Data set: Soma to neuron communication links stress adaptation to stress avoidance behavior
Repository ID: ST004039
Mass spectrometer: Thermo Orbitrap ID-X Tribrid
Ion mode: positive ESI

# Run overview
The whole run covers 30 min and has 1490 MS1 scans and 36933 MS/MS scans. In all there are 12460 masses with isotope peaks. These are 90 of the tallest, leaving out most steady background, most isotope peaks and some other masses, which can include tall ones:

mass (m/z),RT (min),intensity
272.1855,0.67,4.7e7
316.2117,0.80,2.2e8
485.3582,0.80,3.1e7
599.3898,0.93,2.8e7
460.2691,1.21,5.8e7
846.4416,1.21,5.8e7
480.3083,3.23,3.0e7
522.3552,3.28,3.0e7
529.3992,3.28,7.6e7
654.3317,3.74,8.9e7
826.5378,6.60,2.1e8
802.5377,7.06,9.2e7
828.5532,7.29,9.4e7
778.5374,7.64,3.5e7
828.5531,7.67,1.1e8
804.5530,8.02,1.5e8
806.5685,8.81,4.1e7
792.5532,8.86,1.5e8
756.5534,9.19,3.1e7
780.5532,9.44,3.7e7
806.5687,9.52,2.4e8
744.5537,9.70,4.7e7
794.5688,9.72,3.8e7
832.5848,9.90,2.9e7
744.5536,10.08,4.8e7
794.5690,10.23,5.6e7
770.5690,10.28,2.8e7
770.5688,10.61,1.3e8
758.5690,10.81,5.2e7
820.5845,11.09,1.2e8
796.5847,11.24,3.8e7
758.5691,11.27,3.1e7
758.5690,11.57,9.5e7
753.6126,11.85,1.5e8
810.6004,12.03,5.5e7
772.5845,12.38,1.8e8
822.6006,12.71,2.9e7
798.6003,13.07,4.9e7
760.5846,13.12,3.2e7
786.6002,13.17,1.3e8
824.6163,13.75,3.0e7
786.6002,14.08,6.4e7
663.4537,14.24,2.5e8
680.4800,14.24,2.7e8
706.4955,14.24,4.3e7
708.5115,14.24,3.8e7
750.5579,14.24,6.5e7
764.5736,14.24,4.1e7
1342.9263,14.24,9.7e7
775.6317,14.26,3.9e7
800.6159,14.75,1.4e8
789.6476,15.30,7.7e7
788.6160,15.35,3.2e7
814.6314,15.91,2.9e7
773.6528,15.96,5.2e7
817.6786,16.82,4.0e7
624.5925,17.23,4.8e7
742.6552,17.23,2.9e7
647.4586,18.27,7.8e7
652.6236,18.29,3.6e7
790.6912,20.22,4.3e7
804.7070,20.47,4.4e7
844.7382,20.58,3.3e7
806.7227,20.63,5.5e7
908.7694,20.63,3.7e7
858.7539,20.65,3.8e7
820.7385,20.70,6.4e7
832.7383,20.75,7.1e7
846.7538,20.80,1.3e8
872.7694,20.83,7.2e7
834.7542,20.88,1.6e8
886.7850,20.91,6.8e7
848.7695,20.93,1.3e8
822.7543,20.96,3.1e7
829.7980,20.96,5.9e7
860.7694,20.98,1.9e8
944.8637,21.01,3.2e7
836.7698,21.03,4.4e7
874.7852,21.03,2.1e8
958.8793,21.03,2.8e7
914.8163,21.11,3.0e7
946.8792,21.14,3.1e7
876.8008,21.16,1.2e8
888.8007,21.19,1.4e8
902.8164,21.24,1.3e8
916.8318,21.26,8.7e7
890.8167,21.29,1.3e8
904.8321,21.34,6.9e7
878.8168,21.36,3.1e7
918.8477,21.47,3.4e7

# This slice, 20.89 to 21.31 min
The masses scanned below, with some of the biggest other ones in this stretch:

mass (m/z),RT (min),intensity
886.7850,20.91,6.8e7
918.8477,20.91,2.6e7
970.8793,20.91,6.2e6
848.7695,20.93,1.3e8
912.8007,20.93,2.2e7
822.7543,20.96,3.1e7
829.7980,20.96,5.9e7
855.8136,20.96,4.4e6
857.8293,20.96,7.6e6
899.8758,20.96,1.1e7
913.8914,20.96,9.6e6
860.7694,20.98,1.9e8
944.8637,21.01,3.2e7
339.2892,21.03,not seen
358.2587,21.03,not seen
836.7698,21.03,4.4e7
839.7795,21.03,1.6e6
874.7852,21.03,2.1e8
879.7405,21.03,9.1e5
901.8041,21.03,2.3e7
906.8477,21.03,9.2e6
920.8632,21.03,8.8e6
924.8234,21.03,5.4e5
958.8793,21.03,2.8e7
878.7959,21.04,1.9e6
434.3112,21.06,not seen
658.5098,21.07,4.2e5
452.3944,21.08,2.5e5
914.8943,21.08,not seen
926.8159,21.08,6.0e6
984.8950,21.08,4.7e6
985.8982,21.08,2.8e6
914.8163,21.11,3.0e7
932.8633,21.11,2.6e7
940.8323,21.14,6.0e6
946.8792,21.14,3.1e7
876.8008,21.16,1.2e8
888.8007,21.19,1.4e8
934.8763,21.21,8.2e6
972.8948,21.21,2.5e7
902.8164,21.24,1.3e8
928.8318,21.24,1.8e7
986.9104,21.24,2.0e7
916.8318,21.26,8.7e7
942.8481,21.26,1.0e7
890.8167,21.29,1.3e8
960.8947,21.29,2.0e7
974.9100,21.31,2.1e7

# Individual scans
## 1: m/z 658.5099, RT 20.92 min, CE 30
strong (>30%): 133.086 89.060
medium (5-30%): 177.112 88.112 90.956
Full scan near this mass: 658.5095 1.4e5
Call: Tentative composition C33H72NO11+. (p = 0.63).
Possible structures for C33H68O11 [M+NH4]+ (probability):
16% C13-Alcohol-10-ethoxylate, CCCCCCCCCCCCCOCCOCCOCCOCCOCCOCCOCCOCCOCCOCCO
84% not listed
Peak assignments:
89.060 = C4H9O2+
133.086 = C6H13O3+
177.112 = C8H17O4+

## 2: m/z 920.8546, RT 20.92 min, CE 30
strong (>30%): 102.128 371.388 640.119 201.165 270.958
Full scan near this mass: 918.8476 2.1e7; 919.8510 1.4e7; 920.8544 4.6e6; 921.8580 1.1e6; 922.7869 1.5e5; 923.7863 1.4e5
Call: Tentative composition C58H112NO6+. What was isolated is the M+2 isotope of that ion. (p = 0.88)

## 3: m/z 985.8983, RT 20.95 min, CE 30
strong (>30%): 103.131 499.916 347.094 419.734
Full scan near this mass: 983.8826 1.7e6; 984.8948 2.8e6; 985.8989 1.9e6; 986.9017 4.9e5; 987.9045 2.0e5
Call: Tentative composition C63H118NO6+. What was isolated is the M+1 isotope of that ion.

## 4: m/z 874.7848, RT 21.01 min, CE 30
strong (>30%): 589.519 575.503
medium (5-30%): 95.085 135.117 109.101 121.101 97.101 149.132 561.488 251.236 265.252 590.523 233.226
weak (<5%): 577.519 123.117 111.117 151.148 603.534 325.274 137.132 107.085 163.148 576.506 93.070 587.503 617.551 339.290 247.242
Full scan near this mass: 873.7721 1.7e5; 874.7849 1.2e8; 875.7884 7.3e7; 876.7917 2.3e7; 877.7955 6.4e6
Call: [M+NH4]+ of TG 52:3, C55H100O6 (rule-based lipid annotation).
Peak assignments:
95.085 = C7H11+
97.101 = C7H13+
109.101 = C8H13+
121.101 = C9H13+
123.117 = C9H15+
135.117 = C10H15+
149.132 = C11H17+
233.226 = C17H29+
251.236 = C17H31O+
265.252 = C18H33O+
561.488 = C36H65O4+
575.503 = C37H67O4+
577.519 = C37H69O4+
589.519 = C38H69O4+

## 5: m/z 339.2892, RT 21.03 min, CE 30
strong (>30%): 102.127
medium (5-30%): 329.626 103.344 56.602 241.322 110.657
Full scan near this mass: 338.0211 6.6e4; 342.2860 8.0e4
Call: Tentative composition C21H39O3+. May be an in-source fragment. Much of the strong signal is not assigned to this ion.

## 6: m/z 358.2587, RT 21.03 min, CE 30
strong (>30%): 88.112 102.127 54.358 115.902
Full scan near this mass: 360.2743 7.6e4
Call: Tentative composition C19H36NO5+. (p = 0.64).
Peak assignments:
88.112 = C5H14N+
102.127 = C6H16N+

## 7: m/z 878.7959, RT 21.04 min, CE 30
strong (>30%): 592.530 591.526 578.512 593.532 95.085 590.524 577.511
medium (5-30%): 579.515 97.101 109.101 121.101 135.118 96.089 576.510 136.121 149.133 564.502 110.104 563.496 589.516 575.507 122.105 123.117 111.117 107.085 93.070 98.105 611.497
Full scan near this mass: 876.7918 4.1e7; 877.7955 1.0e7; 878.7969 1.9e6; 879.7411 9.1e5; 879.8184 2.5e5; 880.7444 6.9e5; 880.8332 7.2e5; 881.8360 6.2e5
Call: Low-mass fragments fit 123.117 C9H15+, 121.101 C9H13+, 111.117 C8H15+, 109.101 C8H13+, 107.085 C8H11+, 97.101 C7H13+, 95.085 C7H11+, 93.070 C7H9+.

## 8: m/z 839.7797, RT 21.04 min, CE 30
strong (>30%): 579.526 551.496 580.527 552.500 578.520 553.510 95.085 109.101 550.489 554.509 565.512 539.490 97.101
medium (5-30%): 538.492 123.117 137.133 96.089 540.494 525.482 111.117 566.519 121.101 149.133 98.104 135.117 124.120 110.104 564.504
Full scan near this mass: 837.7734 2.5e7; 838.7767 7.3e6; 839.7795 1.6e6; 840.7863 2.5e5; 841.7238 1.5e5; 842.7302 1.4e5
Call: The ion is C51H103N2O6+. Another ion of the same compound would help confirm this.

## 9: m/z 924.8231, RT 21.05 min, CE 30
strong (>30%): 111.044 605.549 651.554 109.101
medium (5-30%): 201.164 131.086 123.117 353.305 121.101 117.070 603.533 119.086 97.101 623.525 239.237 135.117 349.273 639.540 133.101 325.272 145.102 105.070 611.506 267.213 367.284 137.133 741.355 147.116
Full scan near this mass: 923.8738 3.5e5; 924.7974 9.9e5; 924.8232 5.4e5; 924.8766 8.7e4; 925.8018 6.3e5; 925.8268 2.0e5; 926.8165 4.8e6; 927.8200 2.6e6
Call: Low-mass fragments fit 133.101 C10H13+, 131.086 C10H11+, 123.117 C9H15+, 121.101 C9H13+, 119.086 C9H11+, 117.070 C9H9+, 111.044 C6H7O2+, 109.101 C8H13+, 105.070 C8H9+, 97.101 C7H13+. The spectrum may be mixed.

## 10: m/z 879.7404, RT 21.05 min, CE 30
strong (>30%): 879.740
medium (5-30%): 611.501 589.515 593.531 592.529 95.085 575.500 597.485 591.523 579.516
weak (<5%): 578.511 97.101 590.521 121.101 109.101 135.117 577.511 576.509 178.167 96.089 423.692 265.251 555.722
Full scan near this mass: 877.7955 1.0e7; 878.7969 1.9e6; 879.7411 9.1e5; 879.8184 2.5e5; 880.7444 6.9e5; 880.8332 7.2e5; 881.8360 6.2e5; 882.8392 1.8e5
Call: Comes out with scan 4, and together they fit one molecule, C55H100O6, as [M+NH4]+ there and [M+Na]+ here. So this ion is probably C55H100NaO6+.
Peak assignments:
95.085 = C7H11+
97.101 = C7H13+
109.101 = C8H13+
121.101 = C9H13+
135.117 = C10H15+
575.500 = C35H68NaO4+
589.515 = C36H70NaO4+
597.485 = C37H66NaO4+
879.740 = C55H100NaO6+ (precursor)

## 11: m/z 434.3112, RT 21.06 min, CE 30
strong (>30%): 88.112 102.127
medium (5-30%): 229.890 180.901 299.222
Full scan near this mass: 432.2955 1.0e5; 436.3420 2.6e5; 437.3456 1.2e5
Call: Tentative composition C22H44NO7+. (p = 0.61).
Possible structures for C22H40O7 [M+NH4]+ (probability):
26% Agaric Acid, CCCCCCCCCCCCCCCCC(C(=O)O)C(O)(CC(=O)O)C(=O)O
74% not listed
Peak assignments:
88.112 = C5H14N+
102.127 = C6H16N+
299.222 = C17H31O4+

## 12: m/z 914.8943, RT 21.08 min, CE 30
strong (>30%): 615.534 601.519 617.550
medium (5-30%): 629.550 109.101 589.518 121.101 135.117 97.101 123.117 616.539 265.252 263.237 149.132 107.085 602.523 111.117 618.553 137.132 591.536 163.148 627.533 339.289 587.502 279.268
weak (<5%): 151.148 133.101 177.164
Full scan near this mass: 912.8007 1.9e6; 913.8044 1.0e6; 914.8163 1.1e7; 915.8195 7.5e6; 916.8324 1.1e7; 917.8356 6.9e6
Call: Low-mass fragments fit 163.148 C12H19+, 149.132 C11H17+, 137.132 C10H17+, 135.117 C10H15+, 123.117 C9H15+, 121.101 C9H13+, 111.117 C8H15+, 109.101 C8H13+, 107.085 C8H11+, 97.101 C7H13+.

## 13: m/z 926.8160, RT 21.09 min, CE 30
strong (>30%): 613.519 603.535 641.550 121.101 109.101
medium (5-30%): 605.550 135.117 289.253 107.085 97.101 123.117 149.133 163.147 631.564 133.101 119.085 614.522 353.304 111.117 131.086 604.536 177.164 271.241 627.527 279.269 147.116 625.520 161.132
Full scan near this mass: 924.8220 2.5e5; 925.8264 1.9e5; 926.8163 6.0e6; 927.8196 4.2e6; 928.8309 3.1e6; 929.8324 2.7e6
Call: triacylglycerol; TG 56:5; C59H104O6; [M+NH4]+. Sum composition; the individual chains are not resolved.
Peak assignments:
97.101 = C7H13+
107.085 = C8H11+
109.101 = C8H13+
111.117 = C8H15+
119.085 = C9H11+
121.101 = C9H13+
123.117 = C9H15+
131.086 = C10H11+
133.101 = C10H13+
135.117 = C10H15+
147.116 = C11H15+
149.133 = C11H17+
161.132 = C12H17+
163.147 = C12H19+
177.164 = C13H21+
271.241 = C20H31+
289.253 = C20H33O+
353.304 = C22H41O3+
603.535 = C39H71O4+
605.550 = C39H73O4+
613.519 = C40H69O4+
625.520 = C41H69O4+
631.564 = C41H75O4+
641.550 = C42H73O4+

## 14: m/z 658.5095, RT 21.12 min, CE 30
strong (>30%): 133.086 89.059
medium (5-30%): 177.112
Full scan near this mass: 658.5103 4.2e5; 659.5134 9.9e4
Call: Ion C33H72NO11+, likely [M+NH4]+ of C33H68O11; structure open. (p = 0.84). Likely class: Organooxygen compounds.
Possible structures for C33H68O11 [M+NH4]+ (probability):
22% C13-Alcohol-10-ethoxylate, CCCCCCCCCCCCCOCCOCCOCCOCCOCCOCCOCCOCCOCCOCCO
78% not listed
Peak assignments:
89.059 = C4H9O2+
133.086 = C6H13O3+
177.112 = C8H17O4+

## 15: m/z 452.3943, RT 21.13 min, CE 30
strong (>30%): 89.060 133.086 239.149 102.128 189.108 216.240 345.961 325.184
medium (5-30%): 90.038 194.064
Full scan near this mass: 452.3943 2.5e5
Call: Tentative composition C24H54NO6+. (p = 0.74).
Peak assignments:
239.149 = C10H23O6+

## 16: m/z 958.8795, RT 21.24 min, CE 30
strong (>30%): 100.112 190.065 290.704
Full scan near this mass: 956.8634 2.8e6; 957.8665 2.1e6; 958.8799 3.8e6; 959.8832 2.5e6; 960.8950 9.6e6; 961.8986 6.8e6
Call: The ion is C61H116NO6+. (p = 0.92). Likely class: Glycerolipids.
Peak assignments:
190.065 = C14H8N+

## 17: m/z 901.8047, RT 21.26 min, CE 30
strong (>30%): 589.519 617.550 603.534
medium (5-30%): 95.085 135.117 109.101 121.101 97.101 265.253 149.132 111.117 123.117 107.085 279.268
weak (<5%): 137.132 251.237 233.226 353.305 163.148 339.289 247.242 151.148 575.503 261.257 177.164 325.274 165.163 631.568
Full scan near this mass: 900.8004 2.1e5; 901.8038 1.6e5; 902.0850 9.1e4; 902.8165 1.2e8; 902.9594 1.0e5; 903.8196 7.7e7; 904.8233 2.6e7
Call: Tentative composition C57H106NO6+.

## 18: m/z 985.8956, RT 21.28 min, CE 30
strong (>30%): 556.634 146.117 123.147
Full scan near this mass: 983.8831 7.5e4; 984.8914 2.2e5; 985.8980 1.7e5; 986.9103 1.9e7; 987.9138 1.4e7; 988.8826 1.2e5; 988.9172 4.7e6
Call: Tentative composition C63H118NO6+. What was isolated is the M+1 isotope of that ion.

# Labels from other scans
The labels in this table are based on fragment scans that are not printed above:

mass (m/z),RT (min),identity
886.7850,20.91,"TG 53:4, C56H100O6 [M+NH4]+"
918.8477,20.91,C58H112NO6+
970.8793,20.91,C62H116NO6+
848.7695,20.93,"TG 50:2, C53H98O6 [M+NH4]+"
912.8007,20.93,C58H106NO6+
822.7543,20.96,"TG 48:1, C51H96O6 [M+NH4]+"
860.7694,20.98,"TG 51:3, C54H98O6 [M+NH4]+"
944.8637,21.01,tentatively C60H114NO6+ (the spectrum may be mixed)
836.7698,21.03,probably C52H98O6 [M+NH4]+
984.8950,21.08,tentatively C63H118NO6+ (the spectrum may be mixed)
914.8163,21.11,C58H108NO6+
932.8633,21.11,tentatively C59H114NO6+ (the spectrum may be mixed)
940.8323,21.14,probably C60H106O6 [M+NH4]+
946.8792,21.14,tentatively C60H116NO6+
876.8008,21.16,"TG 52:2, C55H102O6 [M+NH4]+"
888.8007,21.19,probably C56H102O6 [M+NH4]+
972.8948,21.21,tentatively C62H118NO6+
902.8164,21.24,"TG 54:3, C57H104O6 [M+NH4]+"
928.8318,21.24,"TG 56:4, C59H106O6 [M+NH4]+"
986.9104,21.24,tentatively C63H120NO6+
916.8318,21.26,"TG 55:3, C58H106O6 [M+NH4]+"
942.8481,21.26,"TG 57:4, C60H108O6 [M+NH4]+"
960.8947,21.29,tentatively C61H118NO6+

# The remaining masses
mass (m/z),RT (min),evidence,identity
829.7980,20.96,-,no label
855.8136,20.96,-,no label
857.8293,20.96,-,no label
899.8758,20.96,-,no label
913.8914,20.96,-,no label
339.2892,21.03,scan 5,"tentatively C21H39O3+ (the spectrum may be mixed) (not in the survey scan, so doubtful)"
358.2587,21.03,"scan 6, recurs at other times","tentatively C19H36NO5+ (not in the survey scan, so doubtful) (perhaps background, or a peak's tail)"
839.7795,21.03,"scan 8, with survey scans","probably an isotope peak of 836.7698, and not the ion that its scan alone suggests"
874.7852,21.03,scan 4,"TG 52:3, C55H100O6 [M+NH4]+"
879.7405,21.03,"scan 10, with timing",probably [M+Na]+ of the molecule that gives 874.7852 (TG 52:3)
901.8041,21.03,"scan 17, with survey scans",probably an isotope peak of 900.8006
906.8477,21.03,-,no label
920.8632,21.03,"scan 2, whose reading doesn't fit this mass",no label
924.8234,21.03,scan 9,no label
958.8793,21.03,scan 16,C61H116NO6+
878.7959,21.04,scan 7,no label
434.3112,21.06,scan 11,"tentatively C22H44NO7+ (not in the survey scan, so doubtful)"
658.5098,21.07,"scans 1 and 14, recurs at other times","probably C33H68O11 [M+NH4]+ (perhaps background, or a peak's tail)"
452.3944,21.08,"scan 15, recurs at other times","tentatively C24H54NO6+ (perhaps background, or a peak's tail)"
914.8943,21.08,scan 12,no label
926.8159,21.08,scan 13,"TG 56:5, C59H104O6 [M+NH4]+"
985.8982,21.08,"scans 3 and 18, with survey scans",probably an isotope peak of 984.8950
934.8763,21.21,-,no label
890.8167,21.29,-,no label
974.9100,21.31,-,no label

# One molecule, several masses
- At 21.03 min, 2 masses probably come from one molecule, TG 52:3 (C55H100O6): 874.7852 [M+NH4]+ and 879.7405 [M+Na]+.